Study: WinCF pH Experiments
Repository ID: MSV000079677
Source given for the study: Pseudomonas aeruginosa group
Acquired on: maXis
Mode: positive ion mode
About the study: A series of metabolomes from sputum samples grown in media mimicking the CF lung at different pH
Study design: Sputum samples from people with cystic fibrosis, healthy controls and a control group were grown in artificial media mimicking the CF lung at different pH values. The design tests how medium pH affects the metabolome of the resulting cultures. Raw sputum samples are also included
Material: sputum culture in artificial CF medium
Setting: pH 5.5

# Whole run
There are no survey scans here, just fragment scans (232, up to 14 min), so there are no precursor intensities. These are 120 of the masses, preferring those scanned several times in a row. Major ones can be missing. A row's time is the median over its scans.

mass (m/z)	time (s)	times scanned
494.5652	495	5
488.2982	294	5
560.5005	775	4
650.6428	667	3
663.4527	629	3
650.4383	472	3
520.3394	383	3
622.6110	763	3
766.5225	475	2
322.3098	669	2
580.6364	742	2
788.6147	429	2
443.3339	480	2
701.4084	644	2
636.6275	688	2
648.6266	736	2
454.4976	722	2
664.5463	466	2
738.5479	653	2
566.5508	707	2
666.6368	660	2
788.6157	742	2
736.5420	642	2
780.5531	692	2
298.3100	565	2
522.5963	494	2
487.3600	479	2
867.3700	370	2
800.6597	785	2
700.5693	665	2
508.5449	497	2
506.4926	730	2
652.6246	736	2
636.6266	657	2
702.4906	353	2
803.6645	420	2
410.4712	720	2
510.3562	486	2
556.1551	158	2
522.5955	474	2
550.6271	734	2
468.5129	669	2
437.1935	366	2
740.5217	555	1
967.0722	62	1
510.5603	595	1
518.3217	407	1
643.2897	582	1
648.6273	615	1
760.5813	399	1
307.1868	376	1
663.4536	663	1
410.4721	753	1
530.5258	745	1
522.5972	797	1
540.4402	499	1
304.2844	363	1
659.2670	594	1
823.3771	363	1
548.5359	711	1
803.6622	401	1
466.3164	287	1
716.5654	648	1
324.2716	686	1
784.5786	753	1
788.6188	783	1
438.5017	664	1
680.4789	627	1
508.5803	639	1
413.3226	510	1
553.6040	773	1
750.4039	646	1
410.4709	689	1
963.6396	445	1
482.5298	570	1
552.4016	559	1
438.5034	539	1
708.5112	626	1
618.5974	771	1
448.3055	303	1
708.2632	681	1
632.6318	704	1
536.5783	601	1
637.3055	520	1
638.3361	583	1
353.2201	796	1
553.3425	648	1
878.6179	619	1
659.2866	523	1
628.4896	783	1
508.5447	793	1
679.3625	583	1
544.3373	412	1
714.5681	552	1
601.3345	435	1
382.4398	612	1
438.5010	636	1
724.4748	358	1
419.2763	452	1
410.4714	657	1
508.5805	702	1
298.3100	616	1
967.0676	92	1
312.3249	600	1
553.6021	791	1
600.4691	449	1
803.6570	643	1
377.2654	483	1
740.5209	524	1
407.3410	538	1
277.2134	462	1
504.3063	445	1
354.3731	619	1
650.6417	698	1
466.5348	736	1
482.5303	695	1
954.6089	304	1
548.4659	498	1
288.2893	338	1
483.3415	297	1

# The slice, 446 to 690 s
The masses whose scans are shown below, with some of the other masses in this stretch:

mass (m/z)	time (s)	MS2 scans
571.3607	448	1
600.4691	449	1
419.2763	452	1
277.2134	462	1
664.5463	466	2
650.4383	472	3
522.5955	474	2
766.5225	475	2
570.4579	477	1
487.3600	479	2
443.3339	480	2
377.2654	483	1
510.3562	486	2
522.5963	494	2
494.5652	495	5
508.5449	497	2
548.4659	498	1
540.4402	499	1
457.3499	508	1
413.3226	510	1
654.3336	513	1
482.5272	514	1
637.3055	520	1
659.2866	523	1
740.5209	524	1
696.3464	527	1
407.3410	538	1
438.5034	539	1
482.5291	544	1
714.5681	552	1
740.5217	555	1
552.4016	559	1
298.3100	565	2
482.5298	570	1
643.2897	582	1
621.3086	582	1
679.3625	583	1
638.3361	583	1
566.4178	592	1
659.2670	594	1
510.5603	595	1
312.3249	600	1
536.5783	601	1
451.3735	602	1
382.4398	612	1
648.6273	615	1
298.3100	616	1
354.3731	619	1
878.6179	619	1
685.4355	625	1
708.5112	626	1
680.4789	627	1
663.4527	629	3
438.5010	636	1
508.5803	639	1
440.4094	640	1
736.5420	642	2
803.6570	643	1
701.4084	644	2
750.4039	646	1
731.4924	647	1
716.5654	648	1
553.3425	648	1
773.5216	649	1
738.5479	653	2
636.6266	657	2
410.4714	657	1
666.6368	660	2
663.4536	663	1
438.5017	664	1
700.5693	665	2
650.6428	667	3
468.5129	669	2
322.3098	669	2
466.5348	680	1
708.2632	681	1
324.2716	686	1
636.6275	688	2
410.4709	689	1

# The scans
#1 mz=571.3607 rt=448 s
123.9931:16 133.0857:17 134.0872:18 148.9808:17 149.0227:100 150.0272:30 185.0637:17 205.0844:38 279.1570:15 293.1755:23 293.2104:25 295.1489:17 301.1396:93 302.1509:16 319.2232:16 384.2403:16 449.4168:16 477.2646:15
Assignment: Tentative composition C32H52NaO7+. Confidence 0.66.
Peak formulas, by exact mass: 149.0227 C8H5O3+; 293.1755 C17H25O4+; 293.2104 C18H29O3+; 295.1489 C23H19+; 301.1396 C16H22NaO4+; 302.1509 C18H22O4+•; 319.2232 C18H32NaO3+

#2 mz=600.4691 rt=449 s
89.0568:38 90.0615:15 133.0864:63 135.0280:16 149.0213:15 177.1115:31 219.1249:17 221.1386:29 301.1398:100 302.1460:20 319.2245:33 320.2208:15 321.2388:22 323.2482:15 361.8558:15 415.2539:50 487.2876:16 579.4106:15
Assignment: Ion formula C30H66NO10+; adduct and structure open.

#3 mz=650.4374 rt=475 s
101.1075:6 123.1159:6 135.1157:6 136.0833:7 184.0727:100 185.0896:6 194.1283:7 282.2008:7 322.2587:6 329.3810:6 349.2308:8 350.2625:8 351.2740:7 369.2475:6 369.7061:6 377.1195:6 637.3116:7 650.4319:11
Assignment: Probably PC 25:1;O, C33H64NO9P, as [M+H]+. Confidence 0.74.
Peak formulas, by exact mass: 123.1159 C9H15+; 135.1157 C10H15+; 184.0727 C5H15NO4P+; 322.2587 C16H36NO5+; 351.2740 C18H39O6+; 650.4319 C33H65NO9P+ (precursor)

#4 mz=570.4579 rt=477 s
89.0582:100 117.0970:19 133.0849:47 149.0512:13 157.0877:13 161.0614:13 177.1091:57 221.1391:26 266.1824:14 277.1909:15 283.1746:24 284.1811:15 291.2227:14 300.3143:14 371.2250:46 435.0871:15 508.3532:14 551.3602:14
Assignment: Tentative composition C29H64NO9+.

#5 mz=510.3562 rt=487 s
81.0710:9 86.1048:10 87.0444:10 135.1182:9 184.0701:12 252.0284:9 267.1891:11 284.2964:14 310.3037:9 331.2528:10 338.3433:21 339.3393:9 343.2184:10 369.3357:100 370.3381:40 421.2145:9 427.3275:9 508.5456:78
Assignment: Tentative composition C25H53NO7P+.

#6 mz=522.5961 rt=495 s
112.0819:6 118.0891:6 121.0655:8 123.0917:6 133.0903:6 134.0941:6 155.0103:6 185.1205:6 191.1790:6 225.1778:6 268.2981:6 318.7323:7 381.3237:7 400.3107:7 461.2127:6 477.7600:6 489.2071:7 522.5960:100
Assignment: Tentative composition C36H76N+. This scan alone may not settle the call.

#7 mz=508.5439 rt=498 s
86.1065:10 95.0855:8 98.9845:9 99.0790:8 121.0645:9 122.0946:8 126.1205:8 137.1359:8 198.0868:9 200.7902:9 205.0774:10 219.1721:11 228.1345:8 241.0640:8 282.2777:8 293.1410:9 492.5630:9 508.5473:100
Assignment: Tentative composition C34H70NO+. This scan alone may not settle the call.

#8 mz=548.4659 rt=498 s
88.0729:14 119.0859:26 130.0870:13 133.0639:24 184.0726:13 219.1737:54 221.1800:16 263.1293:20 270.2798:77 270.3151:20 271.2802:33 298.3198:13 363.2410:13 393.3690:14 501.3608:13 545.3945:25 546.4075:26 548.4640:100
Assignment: Low-mass fragments fit 130.0870 C6H12NO2+, 119.0859 C9H11+.

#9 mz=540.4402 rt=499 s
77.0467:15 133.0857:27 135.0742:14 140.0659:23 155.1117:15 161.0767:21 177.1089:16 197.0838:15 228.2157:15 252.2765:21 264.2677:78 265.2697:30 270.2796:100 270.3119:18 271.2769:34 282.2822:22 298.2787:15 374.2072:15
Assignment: No confident match or formula.

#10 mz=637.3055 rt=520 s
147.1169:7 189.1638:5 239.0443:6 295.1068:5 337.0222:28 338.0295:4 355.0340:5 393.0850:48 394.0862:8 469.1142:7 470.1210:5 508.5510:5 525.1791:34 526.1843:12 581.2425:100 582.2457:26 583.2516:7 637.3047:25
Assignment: Tentative composition C33H51O8P2+. Confidence 0.58.
Peak formulas, by exact mass: 147.1169 C11H15+; 189.1638 C14H21+; 239.0443 C4H17O7P2+; 295.1068 C8H25O7P2+; 337.0222 C11H15O8P2+; 393.0850 C15H23O8P2+; 469.1142 C21H27O8P2+; 525.1791 C25H35O8P2+; 581.2425 C29H43O8P2+ (C4H8 lost); 637.3047 C33H51O8P2+ (precursor)
Possible structures for C33H50O8P2 [M+H]+ (probability): CC(C)(C)c1ccc(OP2(=O)OCC3(CO2)COP(=O)(Oc2ccc(C(C)(C)C)cc2C(C)(C)C)OC3)c(C(C)(C)C)c1 0.47; not listed 0.53

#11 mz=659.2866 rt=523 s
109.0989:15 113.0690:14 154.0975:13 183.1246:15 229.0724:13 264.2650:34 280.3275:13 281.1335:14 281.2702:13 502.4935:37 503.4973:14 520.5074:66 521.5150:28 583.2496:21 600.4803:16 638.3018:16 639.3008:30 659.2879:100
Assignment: No confident match or formula.

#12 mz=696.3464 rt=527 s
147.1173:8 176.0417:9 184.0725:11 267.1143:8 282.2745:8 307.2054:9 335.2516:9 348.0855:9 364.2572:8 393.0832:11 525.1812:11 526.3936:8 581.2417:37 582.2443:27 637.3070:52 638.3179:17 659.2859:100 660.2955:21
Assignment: Low-mass fragments fit 147.1173 C11H15+.

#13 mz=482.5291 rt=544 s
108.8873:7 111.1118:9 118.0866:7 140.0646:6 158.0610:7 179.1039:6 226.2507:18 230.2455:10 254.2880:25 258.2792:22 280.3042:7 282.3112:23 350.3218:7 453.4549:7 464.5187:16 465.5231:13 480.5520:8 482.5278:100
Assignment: Ion formula C32H68NO+; adduct and structure open. This scan alone may not settle the call.

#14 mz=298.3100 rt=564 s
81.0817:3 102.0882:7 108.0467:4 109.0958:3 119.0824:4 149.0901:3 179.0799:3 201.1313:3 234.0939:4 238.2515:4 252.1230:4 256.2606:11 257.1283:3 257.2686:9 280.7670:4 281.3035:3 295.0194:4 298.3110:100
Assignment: Ion formula C19H40NO+; adduct and structure open.

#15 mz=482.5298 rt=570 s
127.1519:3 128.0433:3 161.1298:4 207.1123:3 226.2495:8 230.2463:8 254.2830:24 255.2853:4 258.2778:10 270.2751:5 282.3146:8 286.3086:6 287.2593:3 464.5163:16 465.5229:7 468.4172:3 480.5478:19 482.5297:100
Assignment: Ion formula C32H68NO+; adduct and structure open. This scan alone may not settle the call.

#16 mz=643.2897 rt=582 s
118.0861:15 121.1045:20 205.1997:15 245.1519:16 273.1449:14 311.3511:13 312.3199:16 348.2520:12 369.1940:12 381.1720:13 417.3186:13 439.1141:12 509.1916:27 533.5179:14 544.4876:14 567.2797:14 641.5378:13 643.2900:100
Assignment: Ion formula C33H50NaO7P2+; adduct and structure open. Another ion of the same compound would help confirm this.

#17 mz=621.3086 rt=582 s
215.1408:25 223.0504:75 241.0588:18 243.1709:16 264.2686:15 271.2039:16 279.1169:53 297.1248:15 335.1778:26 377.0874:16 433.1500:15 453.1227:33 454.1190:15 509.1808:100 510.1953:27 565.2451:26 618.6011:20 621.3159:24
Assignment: Ion formula C33H51O7P2+; adduct and structure open.

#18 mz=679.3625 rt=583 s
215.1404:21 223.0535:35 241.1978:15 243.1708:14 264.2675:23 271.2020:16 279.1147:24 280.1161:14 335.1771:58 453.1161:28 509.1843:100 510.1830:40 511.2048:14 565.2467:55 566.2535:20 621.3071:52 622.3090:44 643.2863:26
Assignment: Tentative composition C35H57N2O7P2+. Another ion of the same compound would help confirm this. Confidence 0.88.
Peak formulas, by exact mass: 243.1708 C12H23N2O3+; 264.2675 C18H34N+; 271.2020 C14H27N2O3+; 509.1843 C25H35O7P2+; 510.1830 C24H34NO7P2+; 565.2467 C29H43O7P2+; 566.2535 C29H44O7P2+•; 621.3071 C33H51O7P2+ (C2H6N2 lost)

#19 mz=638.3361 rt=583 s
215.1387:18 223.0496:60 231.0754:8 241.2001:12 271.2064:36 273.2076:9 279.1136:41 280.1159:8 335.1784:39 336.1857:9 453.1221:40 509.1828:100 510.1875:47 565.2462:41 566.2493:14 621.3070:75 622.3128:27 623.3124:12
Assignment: [M+NH4]+ of C33H50O7P2; best candidate, uncertain: CC(C)(C)c1ccc(OP2OCC3(CO2)COP(=O)(Oc2ccc(C(C)(C)C)cc2C(C)(C)C)OC3)c(C(C)(C)C)c1. Confidence 0.51.
Peak formulas, by exact mass: 223.0496 C4H17O6P2+; 271.2064 C19H27O+; 453.1221 C21H27O7P2+; 509.1828 C25H35O7P2+; 565.2462 C29H43O7P2+ (C4H11N lost); 621.3070 C33H51O7P2+ (NH3 lost)
Possible structures for C33H50O7P2 [M+NH4]+ (probability): CC(C)(C)c1ccc(OP2OCC3(CO2)COP(=O)(Oc2ccc(C(C)(C)C)cc2C(C)(C)C)OC3)c(C(C)(C)C)c1 0.51; not listed 0.49

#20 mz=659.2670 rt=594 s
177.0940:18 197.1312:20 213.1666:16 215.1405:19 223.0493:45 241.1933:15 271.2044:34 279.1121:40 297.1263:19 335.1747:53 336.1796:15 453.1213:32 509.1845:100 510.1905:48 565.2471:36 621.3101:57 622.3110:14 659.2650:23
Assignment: Unknown.

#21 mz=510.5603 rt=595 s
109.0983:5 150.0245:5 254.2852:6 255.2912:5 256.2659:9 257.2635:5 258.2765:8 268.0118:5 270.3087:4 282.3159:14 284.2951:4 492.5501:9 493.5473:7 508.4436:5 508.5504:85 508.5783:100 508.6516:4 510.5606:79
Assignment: Ion formula C34H72NO+; adduct and structure open. This scan alone may not settle the call. Some main peaks are unassigned, so the spectrum may be mixed.

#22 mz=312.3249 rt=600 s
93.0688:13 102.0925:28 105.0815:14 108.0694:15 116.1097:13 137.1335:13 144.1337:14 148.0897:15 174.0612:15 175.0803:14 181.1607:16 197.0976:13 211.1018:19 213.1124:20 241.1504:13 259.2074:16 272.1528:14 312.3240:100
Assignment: Tentative composition C20H42NO+. This scan alone may not settle the call. Some main peaks are unassigned, so the spectrum may be mixed.

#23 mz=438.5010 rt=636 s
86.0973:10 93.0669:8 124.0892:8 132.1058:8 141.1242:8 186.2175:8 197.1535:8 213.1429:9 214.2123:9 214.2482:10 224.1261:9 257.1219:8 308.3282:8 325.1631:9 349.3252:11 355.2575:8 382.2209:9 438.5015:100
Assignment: Tentative composition C30H64N+. This scan alone may not settle the call.

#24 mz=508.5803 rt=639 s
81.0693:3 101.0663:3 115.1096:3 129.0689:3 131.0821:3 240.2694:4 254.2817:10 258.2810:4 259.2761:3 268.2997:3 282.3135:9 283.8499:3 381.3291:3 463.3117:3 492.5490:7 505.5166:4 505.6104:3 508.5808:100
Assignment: Tentative composition C35H74N+. This scan alone may not settle the call.

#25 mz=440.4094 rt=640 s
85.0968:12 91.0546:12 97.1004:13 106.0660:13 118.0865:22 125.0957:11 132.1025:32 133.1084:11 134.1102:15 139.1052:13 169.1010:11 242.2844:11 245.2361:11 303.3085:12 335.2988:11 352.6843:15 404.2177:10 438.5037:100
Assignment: Tentative composition C27H54NO3+. This scan alone may not settle the call.

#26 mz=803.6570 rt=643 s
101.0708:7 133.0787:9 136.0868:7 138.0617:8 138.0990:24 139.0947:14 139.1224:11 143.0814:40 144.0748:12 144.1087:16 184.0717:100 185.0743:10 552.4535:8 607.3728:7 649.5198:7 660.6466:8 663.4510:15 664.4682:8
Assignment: Low-mass fragments fit 139.1224 C8H15N2+, 101.0708 C4H9N2O+.

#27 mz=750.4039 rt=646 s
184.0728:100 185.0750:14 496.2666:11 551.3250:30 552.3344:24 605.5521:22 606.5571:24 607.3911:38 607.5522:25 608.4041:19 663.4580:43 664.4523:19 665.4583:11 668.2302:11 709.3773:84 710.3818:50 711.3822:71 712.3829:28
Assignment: No confident match or formula.

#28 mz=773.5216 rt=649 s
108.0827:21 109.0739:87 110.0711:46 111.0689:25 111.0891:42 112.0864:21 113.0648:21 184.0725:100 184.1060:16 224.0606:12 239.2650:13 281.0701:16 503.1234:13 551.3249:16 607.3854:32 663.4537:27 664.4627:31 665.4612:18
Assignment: Low-mass fragments fit 112.0864 C5H10N3+.

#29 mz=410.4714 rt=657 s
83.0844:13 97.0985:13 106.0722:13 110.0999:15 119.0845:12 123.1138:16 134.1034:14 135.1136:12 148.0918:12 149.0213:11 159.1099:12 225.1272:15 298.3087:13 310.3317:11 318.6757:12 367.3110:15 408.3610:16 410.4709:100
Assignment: Tentative composition C28H60N+. This scan alone may not settle the call. Some main peaks are unassigned, so the spectrum may be mixed.

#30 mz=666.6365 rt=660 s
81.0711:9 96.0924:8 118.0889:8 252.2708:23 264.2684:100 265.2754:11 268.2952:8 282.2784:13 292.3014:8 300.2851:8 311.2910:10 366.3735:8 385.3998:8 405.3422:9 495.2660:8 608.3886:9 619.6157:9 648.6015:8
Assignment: Probably Cer 42:1;O3, C42H83NO4, as [M+H]+. Confidence 0.74.
Peak formulas, by exact mass: 264.2684 C18H34N+; 282.2784 C18H36NO+; 292.3014 C20H38N+; 366.3735 C24H48NO+

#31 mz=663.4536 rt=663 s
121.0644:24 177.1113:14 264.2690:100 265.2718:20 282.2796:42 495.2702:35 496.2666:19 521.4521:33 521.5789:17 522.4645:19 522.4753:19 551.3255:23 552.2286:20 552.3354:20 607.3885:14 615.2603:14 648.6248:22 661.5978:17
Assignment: Ion formula C42H64O4P+; adduct and structure open. This scan alone may not settle the call. Some main peaks are unassigned, so the spectrum may be mixed.

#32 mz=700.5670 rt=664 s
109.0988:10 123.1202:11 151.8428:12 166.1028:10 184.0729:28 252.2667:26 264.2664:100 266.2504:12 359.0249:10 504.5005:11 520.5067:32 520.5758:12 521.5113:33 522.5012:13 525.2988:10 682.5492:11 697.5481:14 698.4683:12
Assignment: Ion formula C40H78NO8+; adduct and structure open. This scan alone may not settle the call.

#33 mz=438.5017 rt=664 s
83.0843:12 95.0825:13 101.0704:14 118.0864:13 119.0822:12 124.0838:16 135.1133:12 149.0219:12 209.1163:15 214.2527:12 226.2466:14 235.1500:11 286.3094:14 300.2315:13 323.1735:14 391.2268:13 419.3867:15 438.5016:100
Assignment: Tentative composition C30H64N+. This scan alone may not settle the call. Some main peaks are unassigned, so the spectrum may be mixed.

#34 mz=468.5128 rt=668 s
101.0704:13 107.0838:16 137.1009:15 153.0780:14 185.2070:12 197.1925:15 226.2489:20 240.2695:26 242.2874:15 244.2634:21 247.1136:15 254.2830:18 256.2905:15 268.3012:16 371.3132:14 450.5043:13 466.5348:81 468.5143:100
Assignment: Tentative composition C31H66NO+. This scan alone may not settle the call. Some main peaks are unassigned, so the spectrum may be mixed.

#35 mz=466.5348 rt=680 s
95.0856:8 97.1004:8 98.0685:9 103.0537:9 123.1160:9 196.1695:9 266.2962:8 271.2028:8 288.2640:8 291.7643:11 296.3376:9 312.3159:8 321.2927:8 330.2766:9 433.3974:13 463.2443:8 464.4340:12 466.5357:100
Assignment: Tentative composition C32H68N+.

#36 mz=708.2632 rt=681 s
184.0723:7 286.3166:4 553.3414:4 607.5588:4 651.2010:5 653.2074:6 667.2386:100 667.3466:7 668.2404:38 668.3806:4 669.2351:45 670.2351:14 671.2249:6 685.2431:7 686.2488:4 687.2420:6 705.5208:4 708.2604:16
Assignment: Ranked ion formulas (unconfirmed): C30H47NO16P+ 0.11.

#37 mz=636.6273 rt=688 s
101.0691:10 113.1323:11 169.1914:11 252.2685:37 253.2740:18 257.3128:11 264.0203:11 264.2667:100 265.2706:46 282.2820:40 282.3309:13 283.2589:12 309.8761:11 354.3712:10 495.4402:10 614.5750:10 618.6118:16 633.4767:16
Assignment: Likely formula C41H81NO3 ([M+H]+, ion C41H82NO3+).

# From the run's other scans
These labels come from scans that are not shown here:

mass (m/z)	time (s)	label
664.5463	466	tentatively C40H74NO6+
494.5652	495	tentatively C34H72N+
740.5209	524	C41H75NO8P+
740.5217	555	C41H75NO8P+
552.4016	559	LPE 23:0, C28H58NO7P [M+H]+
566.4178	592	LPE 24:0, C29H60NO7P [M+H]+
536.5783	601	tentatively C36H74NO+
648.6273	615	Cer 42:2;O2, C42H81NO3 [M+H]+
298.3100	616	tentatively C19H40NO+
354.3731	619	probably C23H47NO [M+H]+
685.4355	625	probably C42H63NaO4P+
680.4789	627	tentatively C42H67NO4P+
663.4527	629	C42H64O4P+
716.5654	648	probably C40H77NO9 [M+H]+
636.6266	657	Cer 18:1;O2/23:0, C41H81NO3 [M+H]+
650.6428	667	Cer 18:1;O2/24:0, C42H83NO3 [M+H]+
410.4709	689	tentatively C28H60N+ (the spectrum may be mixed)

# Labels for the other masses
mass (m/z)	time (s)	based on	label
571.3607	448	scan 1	tentatively C32H52NaO7+
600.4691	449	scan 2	probably C30H66NO10+
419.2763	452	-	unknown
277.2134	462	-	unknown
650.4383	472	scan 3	likely PC 25:1;O, C33H64NO9P [M+H]+
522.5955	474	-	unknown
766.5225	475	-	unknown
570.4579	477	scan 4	tentatively C29H64NO9+
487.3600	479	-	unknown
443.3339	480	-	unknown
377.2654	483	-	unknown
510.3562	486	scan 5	tentatively C25H53NO7P+
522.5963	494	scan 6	tentatively C36H76N+
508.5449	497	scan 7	tentatively C34H70NO+
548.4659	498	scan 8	unknown
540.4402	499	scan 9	unknown
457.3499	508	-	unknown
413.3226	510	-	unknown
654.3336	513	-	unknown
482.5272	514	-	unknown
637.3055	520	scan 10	tentatively C33H51O8P2+
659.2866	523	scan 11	unknown
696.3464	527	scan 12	unknown
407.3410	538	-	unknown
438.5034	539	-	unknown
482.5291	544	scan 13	probably C32H68NO+
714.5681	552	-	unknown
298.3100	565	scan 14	probably C19H40NO+
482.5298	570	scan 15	probably C32H68NO+
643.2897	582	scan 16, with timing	probably [M+Na]+ of the molecule that gives 638.3361 (C33H50O7P2), usually a lab contaminant
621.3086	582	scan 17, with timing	probably [M+H]+ of the molecule that gives 638.3361 (C33H50O7P2), usually a lab contaminant
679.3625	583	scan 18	tentatively C35H57N2O7P2+
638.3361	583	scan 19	tentatively CC(C)(C)c1ccc(OP2OCC3(CO2)COP(=O)(Oc2ccc(C(C)(C)C)cc2C(C)(C)C)OC3)c(C(C)(C)C)c1, C33H50O7P2 [M+NH4]+, usually a lab contaminant
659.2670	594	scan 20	unknown
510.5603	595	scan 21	probably C34H72NO+ (the spectrum may be mixed)
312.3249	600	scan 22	tentatively C20H42NO+ (the spectrum may be mixed)
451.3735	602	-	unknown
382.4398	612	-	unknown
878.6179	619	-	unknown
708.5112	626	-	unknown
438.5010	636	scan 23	tentatively C30H64N+
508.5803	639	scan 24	tentatively C35H74N+
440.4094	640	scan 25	tentatively C27H54NO3+
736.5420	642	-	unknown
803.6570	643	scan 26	unknown
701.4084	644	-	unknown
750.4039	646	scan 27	unknown
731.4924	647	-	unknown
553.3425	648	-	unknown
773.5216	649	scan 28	unknown
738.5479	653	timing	probably [M+Na]+ of the molecule that gives 716.5654 (C40H77NO9)
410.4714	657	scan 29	tentatively C28H60N+ (the spectrum may be mixed)
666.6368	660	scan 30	likely Cer 42:1;O3, C42H83NO4 [M+H]+
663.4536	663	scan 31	probably C42H64O4P+ (the spectrum may be mixed)
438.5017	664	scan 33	tentatively C30H64N+ (the spectrum may be mixed)
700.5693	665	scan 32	probably C40H78NO8+
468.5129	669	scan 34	tentatively C31H66NO+ (the spectrum may be mixed)
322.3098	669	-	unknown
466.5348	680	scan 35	tentatively C32H68N+
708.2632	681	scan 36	unknown
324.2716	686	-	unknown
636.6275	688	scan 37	probably C41H81NO3 [M+H]+

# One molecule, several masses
- At 583 s, 3 masses probably come from one molecule, tentatively CC(C)(C)c1ccc(OP2OCC3(CO2)COP(=O)(Oc2ccc(C(C)(C)C)cc2C(C)(C)C)OC3)c(C(C)(C)C)c1 (C33H50O7P2), usually a lab contaminant: 638.3361 [M+NH4]+, 621.3086 [M+H]+ and 643.2897 [M+Na]+.
- At 648 s, 2 masses probably come from one molecule, C40H77NO9: 716.5654 [M+H]+ and 738.5479 [M+Na]+.